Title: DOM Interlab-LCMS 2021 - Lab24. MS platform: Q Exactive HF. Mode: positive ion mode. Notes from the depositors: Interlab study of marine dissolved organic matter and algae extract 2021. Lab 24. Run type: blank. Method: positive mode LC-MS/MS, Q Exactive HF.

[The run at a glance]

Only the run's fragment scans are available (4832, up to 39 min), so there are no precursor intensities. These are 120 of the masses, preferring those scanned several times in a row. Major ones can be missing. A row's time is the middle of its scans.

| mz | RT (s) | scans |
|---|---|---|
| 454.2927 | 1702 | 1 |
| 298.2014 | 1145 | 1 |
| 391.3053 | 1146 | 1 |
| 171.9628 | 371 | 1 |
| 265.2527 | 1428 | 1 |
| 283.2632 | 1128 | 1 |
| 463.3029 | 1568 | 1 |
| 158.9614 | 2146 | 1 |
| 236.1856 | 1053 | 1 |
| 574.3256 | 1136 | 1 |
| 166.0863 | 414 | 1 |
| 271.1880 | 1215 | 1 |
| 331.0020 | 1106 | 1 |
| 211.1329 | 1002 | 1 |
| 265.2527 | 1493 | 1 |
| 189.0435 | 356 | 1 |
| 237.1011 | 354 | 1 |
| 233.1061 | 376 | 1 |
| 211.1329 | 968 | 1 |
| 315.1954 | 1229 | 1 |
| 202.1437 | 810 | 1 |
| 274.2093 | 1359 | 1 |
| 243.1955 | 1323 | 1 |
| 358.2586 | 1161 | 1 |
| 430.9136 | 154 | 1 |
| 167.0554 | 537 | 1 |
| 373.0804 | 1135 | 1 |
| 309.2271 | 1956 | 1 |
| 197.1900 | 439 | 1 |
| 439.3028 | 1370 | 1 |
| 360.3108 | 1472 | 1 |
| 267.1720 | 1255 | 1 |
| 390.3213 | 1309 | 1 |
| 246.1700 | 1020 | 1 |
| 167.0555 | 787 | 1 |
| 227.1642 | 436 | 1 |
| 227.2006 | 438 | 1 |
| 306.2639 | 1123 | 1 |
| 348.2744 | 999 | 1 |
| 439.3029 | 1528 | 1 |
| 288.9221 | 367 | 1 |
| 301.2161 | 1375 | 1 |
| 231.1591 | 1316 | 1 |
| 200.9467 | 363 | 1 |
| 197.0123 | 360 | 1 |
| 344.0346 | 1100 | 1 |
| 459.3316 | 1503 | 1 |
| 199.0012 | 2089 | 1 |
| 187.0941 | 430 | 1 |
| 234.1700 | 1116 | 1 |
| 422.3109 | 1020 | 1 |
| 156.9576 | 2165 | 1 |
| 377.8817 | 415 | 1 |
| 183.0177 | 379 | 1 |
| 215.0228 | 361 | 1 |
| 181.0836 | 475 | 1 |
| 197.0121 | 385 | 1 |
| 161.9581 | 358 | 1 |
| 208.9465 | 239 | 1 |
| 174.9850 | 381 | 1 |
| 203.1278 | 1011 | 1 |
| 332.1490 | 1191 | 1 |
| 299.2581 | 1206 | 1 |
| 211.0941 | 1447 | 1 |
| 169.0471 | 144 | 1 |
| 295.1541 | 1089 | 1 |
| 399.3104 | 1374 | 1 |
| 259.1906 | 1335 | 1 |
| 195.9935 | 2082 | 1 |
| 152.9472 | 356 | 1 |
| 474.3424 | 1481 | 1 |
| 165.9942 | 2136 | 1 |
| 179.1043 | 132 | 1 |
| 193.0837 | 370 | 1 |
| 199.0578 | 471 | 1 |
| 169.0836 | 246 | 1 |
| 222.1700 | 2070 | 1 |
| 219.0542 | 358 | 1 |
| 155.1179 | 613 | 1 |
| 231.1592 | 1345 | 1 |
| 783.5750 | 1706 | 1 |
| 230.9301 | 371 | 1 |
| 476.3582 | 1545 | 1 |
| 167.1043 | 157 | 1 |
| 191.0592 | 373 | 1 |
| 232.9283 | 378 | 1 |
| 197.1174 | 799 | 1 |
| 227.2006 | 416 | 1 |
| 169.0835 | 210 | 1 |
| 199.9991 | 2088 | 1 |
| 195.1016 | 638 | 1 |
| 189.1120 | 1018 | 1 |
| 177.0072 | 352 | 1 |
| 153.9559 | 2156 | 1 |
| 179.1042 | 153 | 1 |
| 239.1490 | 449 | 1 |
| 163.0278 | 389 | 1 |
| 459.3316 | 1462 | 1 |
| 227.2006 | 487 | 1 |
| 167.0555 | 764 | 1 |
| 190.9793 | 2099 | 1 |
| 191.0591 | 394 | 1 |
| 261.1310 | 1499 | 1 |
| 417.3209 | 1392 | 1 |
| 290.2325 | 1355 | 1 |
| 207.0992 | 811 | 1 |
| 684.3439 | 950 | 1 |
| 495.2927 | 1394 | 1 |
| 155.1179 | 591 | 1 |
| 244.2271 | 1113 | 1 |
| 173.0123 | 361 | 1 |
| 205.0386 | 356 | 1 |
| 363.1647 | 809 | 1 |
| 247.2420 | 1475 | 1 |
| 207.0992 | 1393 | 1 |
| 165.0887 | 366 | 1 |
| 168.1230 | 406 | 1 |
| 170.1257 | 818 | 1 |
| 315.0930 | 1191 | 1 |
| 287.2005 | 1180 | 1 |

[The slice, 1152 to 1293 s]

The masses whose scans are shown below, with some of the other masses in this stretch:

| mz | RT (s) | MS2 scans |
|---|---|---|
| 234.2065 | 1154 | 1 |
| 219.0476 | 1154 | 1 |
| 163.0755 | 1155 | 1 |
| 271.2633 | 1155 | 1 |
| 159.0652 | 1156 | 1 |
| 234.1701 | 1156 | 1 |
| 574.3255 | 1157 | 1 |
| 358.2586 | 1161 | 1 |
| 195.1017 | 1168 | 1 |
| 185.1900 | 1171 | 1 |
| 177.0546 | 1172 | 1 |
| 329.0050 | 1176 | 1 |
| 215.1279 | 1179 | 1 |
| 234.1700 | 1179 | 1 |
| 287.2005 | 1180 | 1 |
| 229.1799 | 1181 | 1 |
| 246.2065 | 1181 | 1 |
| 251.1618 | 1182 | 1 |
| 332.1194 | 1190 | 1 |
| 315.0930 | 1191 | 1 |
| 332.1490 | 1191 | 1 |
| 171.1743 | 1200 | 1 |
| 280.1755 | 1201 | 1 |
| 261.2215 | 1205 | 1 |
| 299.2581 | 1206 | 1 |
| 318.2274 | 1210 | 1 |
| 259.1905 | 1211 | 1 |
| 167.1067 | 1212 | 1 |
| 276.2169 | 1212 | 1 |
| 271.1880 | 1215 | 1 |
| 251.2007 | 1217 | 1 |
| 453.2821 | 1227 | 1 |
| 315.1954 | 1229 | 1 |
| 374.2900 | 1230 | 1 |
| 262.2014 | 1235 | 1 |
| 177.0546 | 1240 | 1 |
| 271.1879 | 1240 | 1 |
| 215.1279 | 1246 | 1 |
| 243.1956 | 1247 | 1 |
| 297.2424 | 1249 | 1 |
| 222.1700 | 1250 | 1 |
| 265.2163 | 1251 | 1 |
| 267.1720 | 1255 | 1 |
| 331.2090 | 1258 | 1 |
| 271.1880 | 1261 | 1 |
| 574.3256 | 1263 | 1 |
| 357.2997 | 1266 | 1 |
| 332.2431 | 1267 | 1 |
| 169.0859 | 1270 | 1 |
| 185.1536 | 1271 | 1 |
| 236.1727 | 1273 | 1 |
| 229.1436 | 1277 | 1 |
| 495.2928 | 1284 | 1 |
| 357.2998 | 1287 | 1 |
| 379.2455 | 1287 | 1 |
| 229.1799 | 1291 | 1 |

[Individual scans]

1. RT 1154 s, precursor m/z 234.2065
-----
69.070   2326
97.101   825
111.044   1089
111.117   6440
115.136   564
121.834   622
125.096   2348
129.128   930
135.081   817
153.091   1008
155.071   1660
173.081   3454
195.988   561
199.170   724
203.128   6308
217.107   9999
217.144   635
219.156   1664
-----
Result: Ion C12H28NO3+, likely [M+NH4]+ of C12H24O3; structure open. Much of the strong signal is not assigned to this ion.

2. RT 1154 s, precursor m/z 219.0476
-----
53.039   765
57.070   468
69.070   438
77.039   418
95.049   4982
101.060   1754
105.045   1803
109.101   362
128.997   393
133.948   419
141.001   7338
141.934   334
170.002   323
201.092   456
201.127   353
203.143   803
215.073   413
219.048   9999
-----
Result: [M+H]+ of C12H10O2S, probably Diphenylsulfone, O=S(=O)(c1ccccc1)c1ccccc1. Likely class: Benzene and substituted derivatives.
Peaks: 219.048: precursor; 141.001: C6H5O2S+ (loss of C6H6); 95.049: C6H7O+ (loss of C6H4OS); 77.039: C6H5+ phenyl; 53.039: C4H5+ (loss of C8H6O2S)
Possible structures for C12H10O2S [M+H]+ (probability): 0.87 Diphenylsulfone, O=S(=O)(c1ccccc1)c1ccccc1; 0.13 not listed

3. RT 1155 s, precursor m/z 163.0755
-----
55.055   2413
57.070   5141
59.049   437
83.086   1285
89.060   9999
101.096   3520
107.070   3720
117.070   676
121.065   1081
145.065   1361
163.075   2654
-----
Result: Ion formula C10H11O2+; adduct and structure open.

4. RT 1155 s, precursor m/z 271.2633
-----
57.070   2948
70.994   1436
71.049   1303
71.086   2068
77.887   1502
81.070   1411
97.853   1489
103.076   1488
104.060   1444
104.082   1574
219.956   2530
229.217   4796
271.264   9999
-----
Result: Ion C17H35O2+, likely [M+H]+ of C17H34O2; structure open.
Peaks: 271.264: precursor; 229.217: C14H29O2+ (loss of C3H6); 103.076: C5H11O2+ (loss of C12H24); 81.070: C6H9+; 71.086: C5H11+; 71.049: C4H7O+; 57.070: C4H9+
Possible structures for C17H34O2 [M+H]+ (probability): 0.36 Isopropyl myristate, CCCCCCCCCCCCCC(=O)OC(C)C; 0.07 Methyl hexadecanoate, CCCCCCCCCCCCCCCC(=O)OC; 0.05 Propyl tetradecanoate, CCCCCCCCCCCCCC(=O)OCCC; 0.05 Butyl tridecanoate, CCCCCCCCCCCCC(=O)OCCCC; 0.47 not listed

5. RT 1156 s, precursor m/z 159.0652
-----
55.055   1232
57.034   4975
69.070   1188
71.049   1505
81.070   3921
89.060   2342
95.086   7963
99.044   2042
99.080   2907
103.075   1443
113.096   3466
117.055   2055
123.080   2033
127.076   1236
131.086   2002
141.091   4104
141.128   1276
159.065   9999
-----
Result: Ion C7H11O4+, likely [M+H]+ of C7H10O4; structure open.
Peaks: 159.065: precursor; 117.055: C5H9O3+ (loss of C2H2O); 103.075: C5H11O2+ (loss of C2O2); 99.044: C5H7O2+ (loss of C2H4O2); 89.060: C4H9O2+ (loss of C3H2O2); 81.070: C6H9+ (loss of CH2O4); 71.049: C4H7O+ (loss of C3H4O3); 69.070: C5H9+ (loss of C2H2O4); 57.034: C3H5O+ (loss of C4H6O3); 55.055: C4H7+ (loss of C3H4O4)

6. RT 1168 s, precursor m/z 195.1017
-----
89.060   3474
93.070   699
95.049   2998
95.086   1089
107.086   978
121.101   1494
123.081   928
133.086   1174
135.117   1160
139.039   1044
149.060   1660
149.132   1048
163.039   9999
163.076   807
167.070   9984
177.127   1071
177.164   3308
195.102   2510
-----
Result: Ion C11H15O3+, likely [M+H]+ of C11H14O3; structure open.
Peaks: 195.102: precursor; 167.070: C9H11O3+ (loss of C2H4); 163.076: C10H11O2+ (loss of CH4O); 149.060: C9H9O2+ (loss of C2H6O); 139.039: C7H7O3+ (loss of C4H8); 123.081: C8H11O+ (loss of C3H4O2); 121.101: C9H13+ (loss of C2H2O3); 107.086: C8H11+ (loss of C3H4O3); 95.086: C7H11+ (loss of C4H4O3); 95.049: C6H7O+ (loss of C5H8O2); 93.070: C7H9+ (loss of C4H6O3)
Possible structures for C11H14O3 [M+H]+ (probability): 0.16 Deoxyarbutin, Oc1ccc(OC2CCCCO2)cc1; 0.12 Ethyl 4-ethoxybenzoate, CCOC(=O)c1ccc(OCC)cc1; 0.72 not listed

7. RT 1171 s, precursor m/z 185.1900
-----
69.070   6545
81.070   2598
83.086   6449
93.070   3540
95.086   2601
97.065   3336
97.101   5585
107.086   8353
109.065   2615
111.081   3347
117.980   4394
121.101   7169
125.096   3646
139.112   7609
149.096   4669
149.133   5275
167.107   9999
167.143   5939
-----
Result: Ion C12H25O+, likely [M+H]+ of C12H24O; structure open. Much of the strong signal is not assigned to this ion.

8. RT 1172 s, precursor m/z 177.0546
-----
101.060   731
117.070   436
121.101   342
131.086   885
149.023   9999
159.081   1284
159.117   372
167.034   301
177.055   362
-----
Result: Tentatively Monoethyl phthalate, CCOC(=O)c1ccccc1C(=O)O or a related isomer (C10H10O4, [M+H-H2O]+).
Peaks: 177.055: precursor; 149.023: C8H5O3+ (loss of C2H4)
Possible structures for C10H10O4 [M+H-H2O]+ (probability): 0.27 Monoethyl phthalate, CCOC(=O)c1ccccc1C(=O)O; 0.73 not listed

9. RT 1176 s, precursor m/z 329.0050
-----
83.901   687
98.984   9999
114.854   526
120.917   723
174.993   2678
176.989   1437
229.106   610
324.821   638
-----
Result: Best ion formula, uncertain: C9H19Cl3O4P+. What was isolated is the M+2 isotope of that ion.

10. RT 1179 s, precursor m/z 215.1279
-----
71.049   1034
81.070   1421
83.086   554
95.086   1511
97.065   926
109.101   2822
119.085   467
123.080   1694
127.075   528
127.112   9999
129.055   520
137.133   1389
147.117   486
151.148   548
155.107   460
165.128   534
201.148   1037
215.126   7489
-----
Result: Formula candidates: C11H19O4+, score 0.86. Assuming C11H19O4+: assigned product ions: 155.107 C9H15O2+, 137.133 C10H17+, 129.055 C6H9O3+, 127.112 C8H15O+, 127.075 C7H11O2+, 123.080 C8H11O+, 119.085 C9H11+, 109.101 C8H13+, 97.065 C6H9O+, 95.086 C7H11+, 83.086 C6H11+, 81.070 C6H9+, 71.049 C4H7O+. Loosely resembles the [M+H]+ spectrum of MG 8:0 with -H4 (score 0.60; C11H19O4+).

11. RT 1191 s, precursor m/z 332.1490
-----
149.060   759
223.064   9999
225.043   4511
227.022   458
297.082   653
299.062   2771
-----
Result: Ion formula C18H22NO5+; adduct and structure open. Much of the strong signal is not assigned to this ion.

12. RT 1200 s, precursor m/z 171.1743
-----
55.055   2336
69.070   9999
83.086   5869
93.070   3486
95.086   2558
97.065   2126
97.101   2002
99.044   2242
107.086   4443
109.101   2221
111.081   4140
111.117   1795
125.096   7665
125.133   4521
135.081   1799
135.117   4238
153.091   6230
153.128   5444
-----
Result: Ion C11H23O+, likely [M+H]+ of C11H22O; structure open.

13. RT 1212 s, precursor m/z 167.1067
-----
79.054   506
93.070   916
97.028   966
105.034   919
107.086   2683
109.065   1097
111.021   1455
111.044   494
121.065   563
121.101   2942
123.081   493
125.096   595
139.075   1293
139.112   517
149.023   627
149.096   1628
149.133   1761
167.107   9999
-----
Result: Ion C10H15O2+, likely [M+H]+ of C10H14O2; structure open.
Peaks: 167.107: precursor; 149.096: C10H13O+ (loss of H2O); 139.112: C9H15O+ (loss of CO); 139.075: C8H11O2+ (loss of C2H4); 125.096: C8H13O+ (loss of C2H2O); 123.081: C8H11O+ (loss of C2H4O); 121.101: C9H13+ (loss of CH2O2); 121.065: C8H9O+ (loss of C2H6O); 111.044: C6H7O2+ (loss of C4H8); 109.065: C7H9O+ (loss of C3H6O); 107.086: C8H11+ (loss of C2H4O2); 105.034: C7H5O+; 97.028: C5H5O2+ (loss of C5H10); 93.070: C7H9+ (loss of C3H6O2); 79.054: C6H7+ (loss of C4H8O2)

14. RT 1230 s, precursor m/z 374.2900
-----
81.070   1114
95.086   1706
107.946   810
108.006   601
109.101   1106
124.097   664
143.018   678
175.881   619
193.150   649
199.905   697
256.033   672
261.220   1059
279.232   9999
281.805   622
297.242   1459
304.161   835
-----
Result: Best ion formula, uncertain: C20H40NO5+.
Peaks: 297.242: C18H33O3+ (loss of C2H7NO2); 279.232: C18H31O2+; 109.101: C8H13+; 95.086: C7H11+; 81.070: C6H9+

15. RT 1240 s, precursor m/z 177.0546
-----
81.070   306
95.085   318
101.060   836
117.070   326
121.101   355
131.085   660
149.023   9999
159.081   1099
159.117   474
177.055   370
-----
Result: Tentatively Monoethyl phthalate, CCOC(=O)c1ccccc1C(=O)O or a related isomer (C10H10O4, [M+H-H2O]+).
Peaks: 177.055: precursor; 149.023: C8H5O3+ (loss of C2H4)
Possible structures for C10H10O4 [M+H-H2O]+ (probability): 0.27 Monoethyl phthalate, CCOC(=O)c1ccccc1C(=O)O; 0.73 not listed

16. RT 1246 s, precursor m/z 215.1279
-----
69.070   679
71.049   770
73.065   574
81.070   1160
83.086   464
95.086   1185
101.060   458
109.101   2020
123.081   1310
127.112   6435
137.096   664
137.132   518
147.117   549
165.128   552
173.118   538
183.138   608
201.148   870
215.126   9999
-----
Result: Mass differences fit C6H10O4 to 69.070. Formula candidates: C11H19O4+, score 0.82. Assuming C11H19O4+: peaks explained: 173.118 C9H17O3+, 137.132 C10H17+, 137.096 C9H13O+, 127.112 C8H15O+, 123.081 C8H11O+, 109.101 C8H13+, 101.060 C5H9O2+, 95.086 C7H11+, 83.086 C6H11+, 81.070 C6H9+, 73.065 C4H9O+, 71.049 C4H7O+, 69.070 C5H9+.

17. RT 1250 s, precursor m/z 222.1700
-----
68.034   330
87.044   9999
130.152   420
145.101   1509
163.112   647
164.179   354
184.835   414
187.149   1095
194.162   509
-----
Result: Best ion formula, uncertain: C10H24NO4+.
Peaks: 87.044: C4H7O2+

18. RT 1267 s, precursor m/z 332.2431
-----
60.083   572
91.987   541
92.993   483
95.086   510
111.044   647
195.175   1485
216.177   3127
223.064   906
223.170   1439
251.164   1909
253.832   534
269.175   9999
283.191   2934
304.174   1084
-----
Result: Ion C17H34NO5+, likely [M+NH4]+ of C17H30O5; structure open.
Peaks: 283.191: C16H27O4+; 269.175: C15H25O4+; 251.164: C15H23O3+; 223.170: C14H23O2+; 195.175: C13H23O+ (loss of C4H11NO4); 111.044: C6H7O2+; 95.086: C7H11+

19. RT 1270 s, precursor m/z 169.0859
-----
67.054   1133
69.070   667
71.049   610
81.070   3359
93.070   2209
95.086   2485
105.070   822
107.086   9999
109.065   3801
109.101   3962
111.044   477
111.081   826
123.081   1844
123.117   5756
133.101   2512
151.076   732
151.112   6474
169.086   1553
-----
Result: Ion C9H13O3+, likely [M+H]+ of C9H12O3; structure open.
Peaks: 169.086: precursor; 151.076: C9H11O2+ (loss of H2O); 123.081: C8H11O+ (loss of CH2O2); 111.081: C7H11O+ (loss of C2H2O2); 111.044: C6H7O2+ (loss of C3H6O); 109.065: C7H9O+ (loss of C2H4O2); 107.086: C8H11+ (loss of CH2O3); 105.070: C8H9+ (loss of CH2O2 + H2O); 95.086: C7H11+ (loss of C2H2O3); 93.070: C7H9+ (loss of C2H4O3); 81.070: C6H9+ (loss of C3H4O3); 71.049: C4H7O+ (loss of C5H6O2); 69.070: C5H9+ (loss of C4H4O3); 67.054: C5H7+ (loss of C4H6O3)

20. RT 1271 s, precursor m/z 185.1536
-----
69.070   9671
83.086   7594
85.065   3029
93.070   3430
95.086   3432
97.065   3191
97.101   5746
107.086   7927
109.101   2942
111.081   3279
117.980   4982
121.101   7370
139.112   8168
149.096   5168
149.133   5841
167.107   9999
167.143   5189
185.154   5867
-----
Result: Ion formula C11H21O2+; adduct and structure open.
Peaks: 185.154: precursor; 167.143: C11H19O+ (loss of H2O); 149.133: C11H17+ (loss of 2 H2O); 139.112: C9H15O+ (loss of C2H6O); 121.101: C9H13+; 111.081: C7H11O+ (loss of C4H10O); 109.101: C8H13+ (loss of C3H8O2); 107.086: C8H11+; 97.101: C7H13+ (loss of C4H8O2); 97.065: C6H9O+ (loss of C5H12O); 95.086: C7H11+ (loss of C4H10O2); 93.070: C7H9+; 85.065: C5H9O+ (loss of C6H12O); 83.086: C6H11+ (loss of C5H10O2); 69.070: C5H9+ (loss of C6H12O2)

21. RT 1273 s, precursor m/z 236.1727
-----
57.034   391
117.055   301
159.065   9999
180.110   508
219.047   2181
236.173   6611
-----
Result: Best ion formula, uncertain: C15H23O2+. What was isolated is the M+1 isotope of that ion.

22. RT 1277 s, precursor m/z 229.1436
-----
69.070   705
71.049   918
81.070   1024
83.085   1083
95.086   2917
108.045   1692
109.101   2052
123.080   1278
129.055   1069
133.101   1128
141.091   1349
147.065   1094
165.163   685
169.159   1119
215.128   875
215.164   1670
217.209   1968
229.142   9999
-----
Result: Mass differences fit C6H10O4 to 83.085. Low-mass fragments fit 169.159 C11H21O+, 147.065 C6H11O4+, 141.091 C8H13O2+, 129.055 C6H9O3+, 123.080 C8H11O+, 109.101 C8H13+, 95.086 C7H11+, 83.085 C6H11+, 81.070 C6H9+, 71.049 C4H7O+, 69.070 C5H9+.

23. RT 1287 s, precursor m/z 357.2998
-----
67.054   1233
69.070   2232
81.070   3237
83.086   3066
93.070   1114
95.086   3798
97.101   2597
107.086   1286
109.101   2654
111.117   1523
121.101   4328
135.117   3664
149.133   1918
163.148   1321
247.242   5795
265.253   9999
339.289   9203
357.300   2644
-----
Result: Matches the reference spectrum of MG 18:1: C21H40O4, ion [M+H]+. Belongs to monoacylglycerol.
Peaks: 357.300: precursor; 339.289: C21H39O3+ (loss of H2O); 265.253: C18H33O+ (loss of C3H8O3); 247.242: C18H31+; 163.148: C12H19+; 149.133: C11H17+; 135.117: C10H15+; 121.101: C9H13+; 111.117: C8H15+; 109.101: C8H13+; 107.086: C8H11+; 97.101: C7H13+; 95.086: C7H11+; 93.070: C7H9+; 83.086: C6H11+; 81.070: C6H9+; 69.070: C5H9+; 67.054: C5H7+

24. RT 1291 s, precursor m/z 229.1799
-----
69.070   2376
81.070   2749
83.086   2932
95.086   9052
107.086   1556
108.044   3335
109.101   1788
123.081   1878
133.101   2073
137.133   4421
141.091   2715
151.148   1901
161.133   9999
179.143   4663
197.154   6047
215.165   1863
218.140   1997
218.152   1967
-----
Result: Ion C13H25O3+, likely [M+H]+ of C13H24O3; structure open.
Peaks: 215.165: C12H23O3+ (loss of CH2); 197.154: C12H21O2+ (loss of CH4O); 179.143: C12H19O+; 161.133: C12H17+; 151.148: C11H19+ (loss of C2H6O3); 141.091: C8H13O2+ (loss of C5H12O); 137.133: C10H17+ (loss of C3H8O3); 133.101: C10H13+; 123.081: C8H11O+; 109.101: C8H13+ (loss of C5H12O3); 107.086: C8H11+; 95.086: C7H11+ (loss of C6H14O3); 83.086: C6H11+ (loss of C7H14O3); 81.070: C6H9+ (loss of C7H16O3); 69.070: C5H9+ (loss of C8H16O3)

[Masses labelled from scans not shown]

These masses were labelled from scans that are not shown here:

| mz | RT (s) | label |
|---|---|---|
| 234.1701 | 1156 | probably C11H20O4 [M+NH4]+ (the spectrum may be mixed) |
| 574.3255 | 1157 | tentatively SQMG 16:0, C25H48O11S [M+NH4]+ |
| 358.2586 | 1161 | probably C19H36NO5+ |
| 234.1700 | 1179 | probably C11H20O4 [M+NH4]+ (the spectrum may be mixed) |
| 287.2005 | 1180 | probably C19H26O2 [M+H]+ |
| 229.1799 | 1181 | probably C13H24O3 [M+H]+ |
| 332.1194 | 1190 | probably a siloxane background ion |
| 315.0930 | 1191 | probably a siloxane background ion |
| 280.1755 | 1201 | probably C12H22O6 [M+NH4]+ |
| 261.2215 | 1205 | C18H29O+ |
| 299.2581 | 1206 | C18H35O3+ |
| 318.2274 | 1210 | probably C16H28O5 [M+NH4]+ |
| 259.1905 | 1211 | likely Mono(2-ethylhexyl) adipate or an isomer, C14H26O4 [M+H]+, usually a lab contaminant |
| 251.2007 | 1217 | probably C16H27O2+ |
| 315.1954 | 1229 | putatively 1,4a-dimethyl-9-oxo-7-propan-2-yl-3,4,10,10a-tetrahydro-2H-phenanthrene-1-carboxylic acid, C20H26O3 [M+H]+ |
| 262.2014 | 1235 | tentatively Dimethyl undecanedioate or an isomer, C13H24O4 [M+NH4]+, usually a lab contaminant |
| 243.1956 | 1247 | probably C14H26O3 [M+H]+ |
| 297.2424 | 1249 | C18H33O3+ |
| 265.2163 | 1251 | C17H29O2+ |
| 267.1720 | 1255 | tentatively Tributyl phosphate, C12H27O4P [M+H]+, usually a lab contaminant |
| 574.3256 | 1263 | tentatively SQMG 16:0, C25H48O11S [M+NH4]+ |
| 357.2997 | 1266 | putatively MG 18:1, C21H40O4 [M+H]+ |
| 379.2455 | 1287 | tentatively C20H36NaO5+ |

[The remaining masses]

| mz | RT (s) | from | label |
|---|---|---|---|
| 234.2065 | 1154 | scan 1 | probably C12H24O3 [M+NH4]+ (the spectrum may be mixed) |
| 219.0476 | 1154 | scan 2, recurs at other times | likely Diphenylsulfone, C12H10O2S [M+H]+, usually a lab contaminant (perhaps background, or a peak's tail) |
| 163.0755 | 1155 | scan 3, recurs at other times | probably C10H11O2+ (perhaps background, or a peak's tail) |
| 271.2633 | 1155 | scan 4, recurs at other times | probably C17H34O2 [M+H]+ (perhaps background, or a peak's tail) |
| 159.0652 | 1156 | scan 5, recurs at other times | probably C7H10O4 [M+H]+ (perhaps background, or a peak's tail) |
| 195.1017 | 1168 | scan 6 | probably C11H14O3 [M+H]+ |
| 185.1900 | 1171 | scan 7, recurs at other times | probably C12H24O [M+H]+ (the spectrum may be mixed) (perhaps background, or a peak's tail) |
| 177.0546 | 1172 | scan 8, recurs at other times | tentatively Monoethyl phthalate or an isomer, C10H10O4 [M+H-H2O]+, usually a lab contaminant (perhaps background, or a peak's tail) |
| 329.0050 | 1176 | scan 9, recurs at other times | perhaps an isotope peak of C9H19Cl3O4P+ (perhaps background, or a peak's tail) |
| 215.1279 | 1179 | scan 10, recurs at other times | no label (perhaps background, or a peak's tail) |
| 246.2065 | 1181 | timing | probably [M+NH4]+ of the molecule that gives 229.1799 (C13H24O3) |
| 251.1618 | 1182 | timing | probably [M+Na]+ of the molecule that gives 229.1799 (C13H24O3) |
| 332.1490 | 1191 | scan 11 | probably C18H22NO5+ (the spectrum may be mixed) |
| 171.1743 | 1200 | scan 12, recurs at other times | probably C11H22O [M+H]+ (perhaps background, or a peak's tail) |
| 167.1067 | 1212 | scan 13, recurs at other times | probably C10H14O2 [M+H]+ (perhaps background, or a peak's tail) |
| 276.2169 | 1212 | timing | probably [M+NH4]+ of the molecule that gives 259.1905 (likely Mono(2-ethylhexyl) adipate or an isomer), usually a lab contaminant |
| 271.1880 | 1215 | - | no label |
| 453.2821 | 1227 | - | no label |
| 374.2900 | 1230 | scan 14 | tentatively C20H40NO5+ |
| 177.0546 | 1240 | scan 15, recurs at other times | tentatively Monoethyl phthalate or an isomer, C10H10O4 [M+H-H2O]+, usually a lab contaminant (perhaps background, or a peak's tail) |
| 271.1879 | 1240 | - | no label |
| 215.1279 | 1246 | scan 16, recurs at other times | no label (perhaps background, or a peak's tail) |
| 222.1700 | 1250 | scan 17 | tentatively C10H24NO4+ |
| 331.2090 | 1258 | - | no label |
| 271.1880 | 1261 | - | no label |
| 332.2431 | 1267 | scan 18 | probably C17H30O5 [M+NH4]+ |
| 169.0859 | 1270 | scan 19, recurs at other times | probably C9H12O3 [M+H]+ (perhaps background, or a peak's tail) |
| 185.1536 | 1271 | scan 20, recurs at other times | C11H21O2+ (perhaps background, or a peak's tail) |
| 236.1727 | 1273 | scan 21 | perhaps an isotope peak of C15H23O2+ |
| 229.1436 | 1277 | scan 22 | no label |
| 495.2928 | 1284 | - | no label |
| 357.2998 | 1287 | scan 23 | putatively MG 18:1, C21H40O4 [M+H]+ |
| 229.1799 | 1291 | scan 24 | probably C13H24O3 [M+H]+ |

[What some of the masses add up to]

- At 1181 s, 3 masses probably come from one molecule, C13H24O3: 229.1799 [M+H]+, 251.1618 [M+Na]+ and 246.2065 [M+NH4]+.
- At 1211 s, 2 masses probably come from one molecule, likely Mono(2-ethylhexyl) adipate or an isomer (C14H26O4), usually a lab contaminant: 259.1905 [M+H]+ and 276.2169 [M+NH4]+.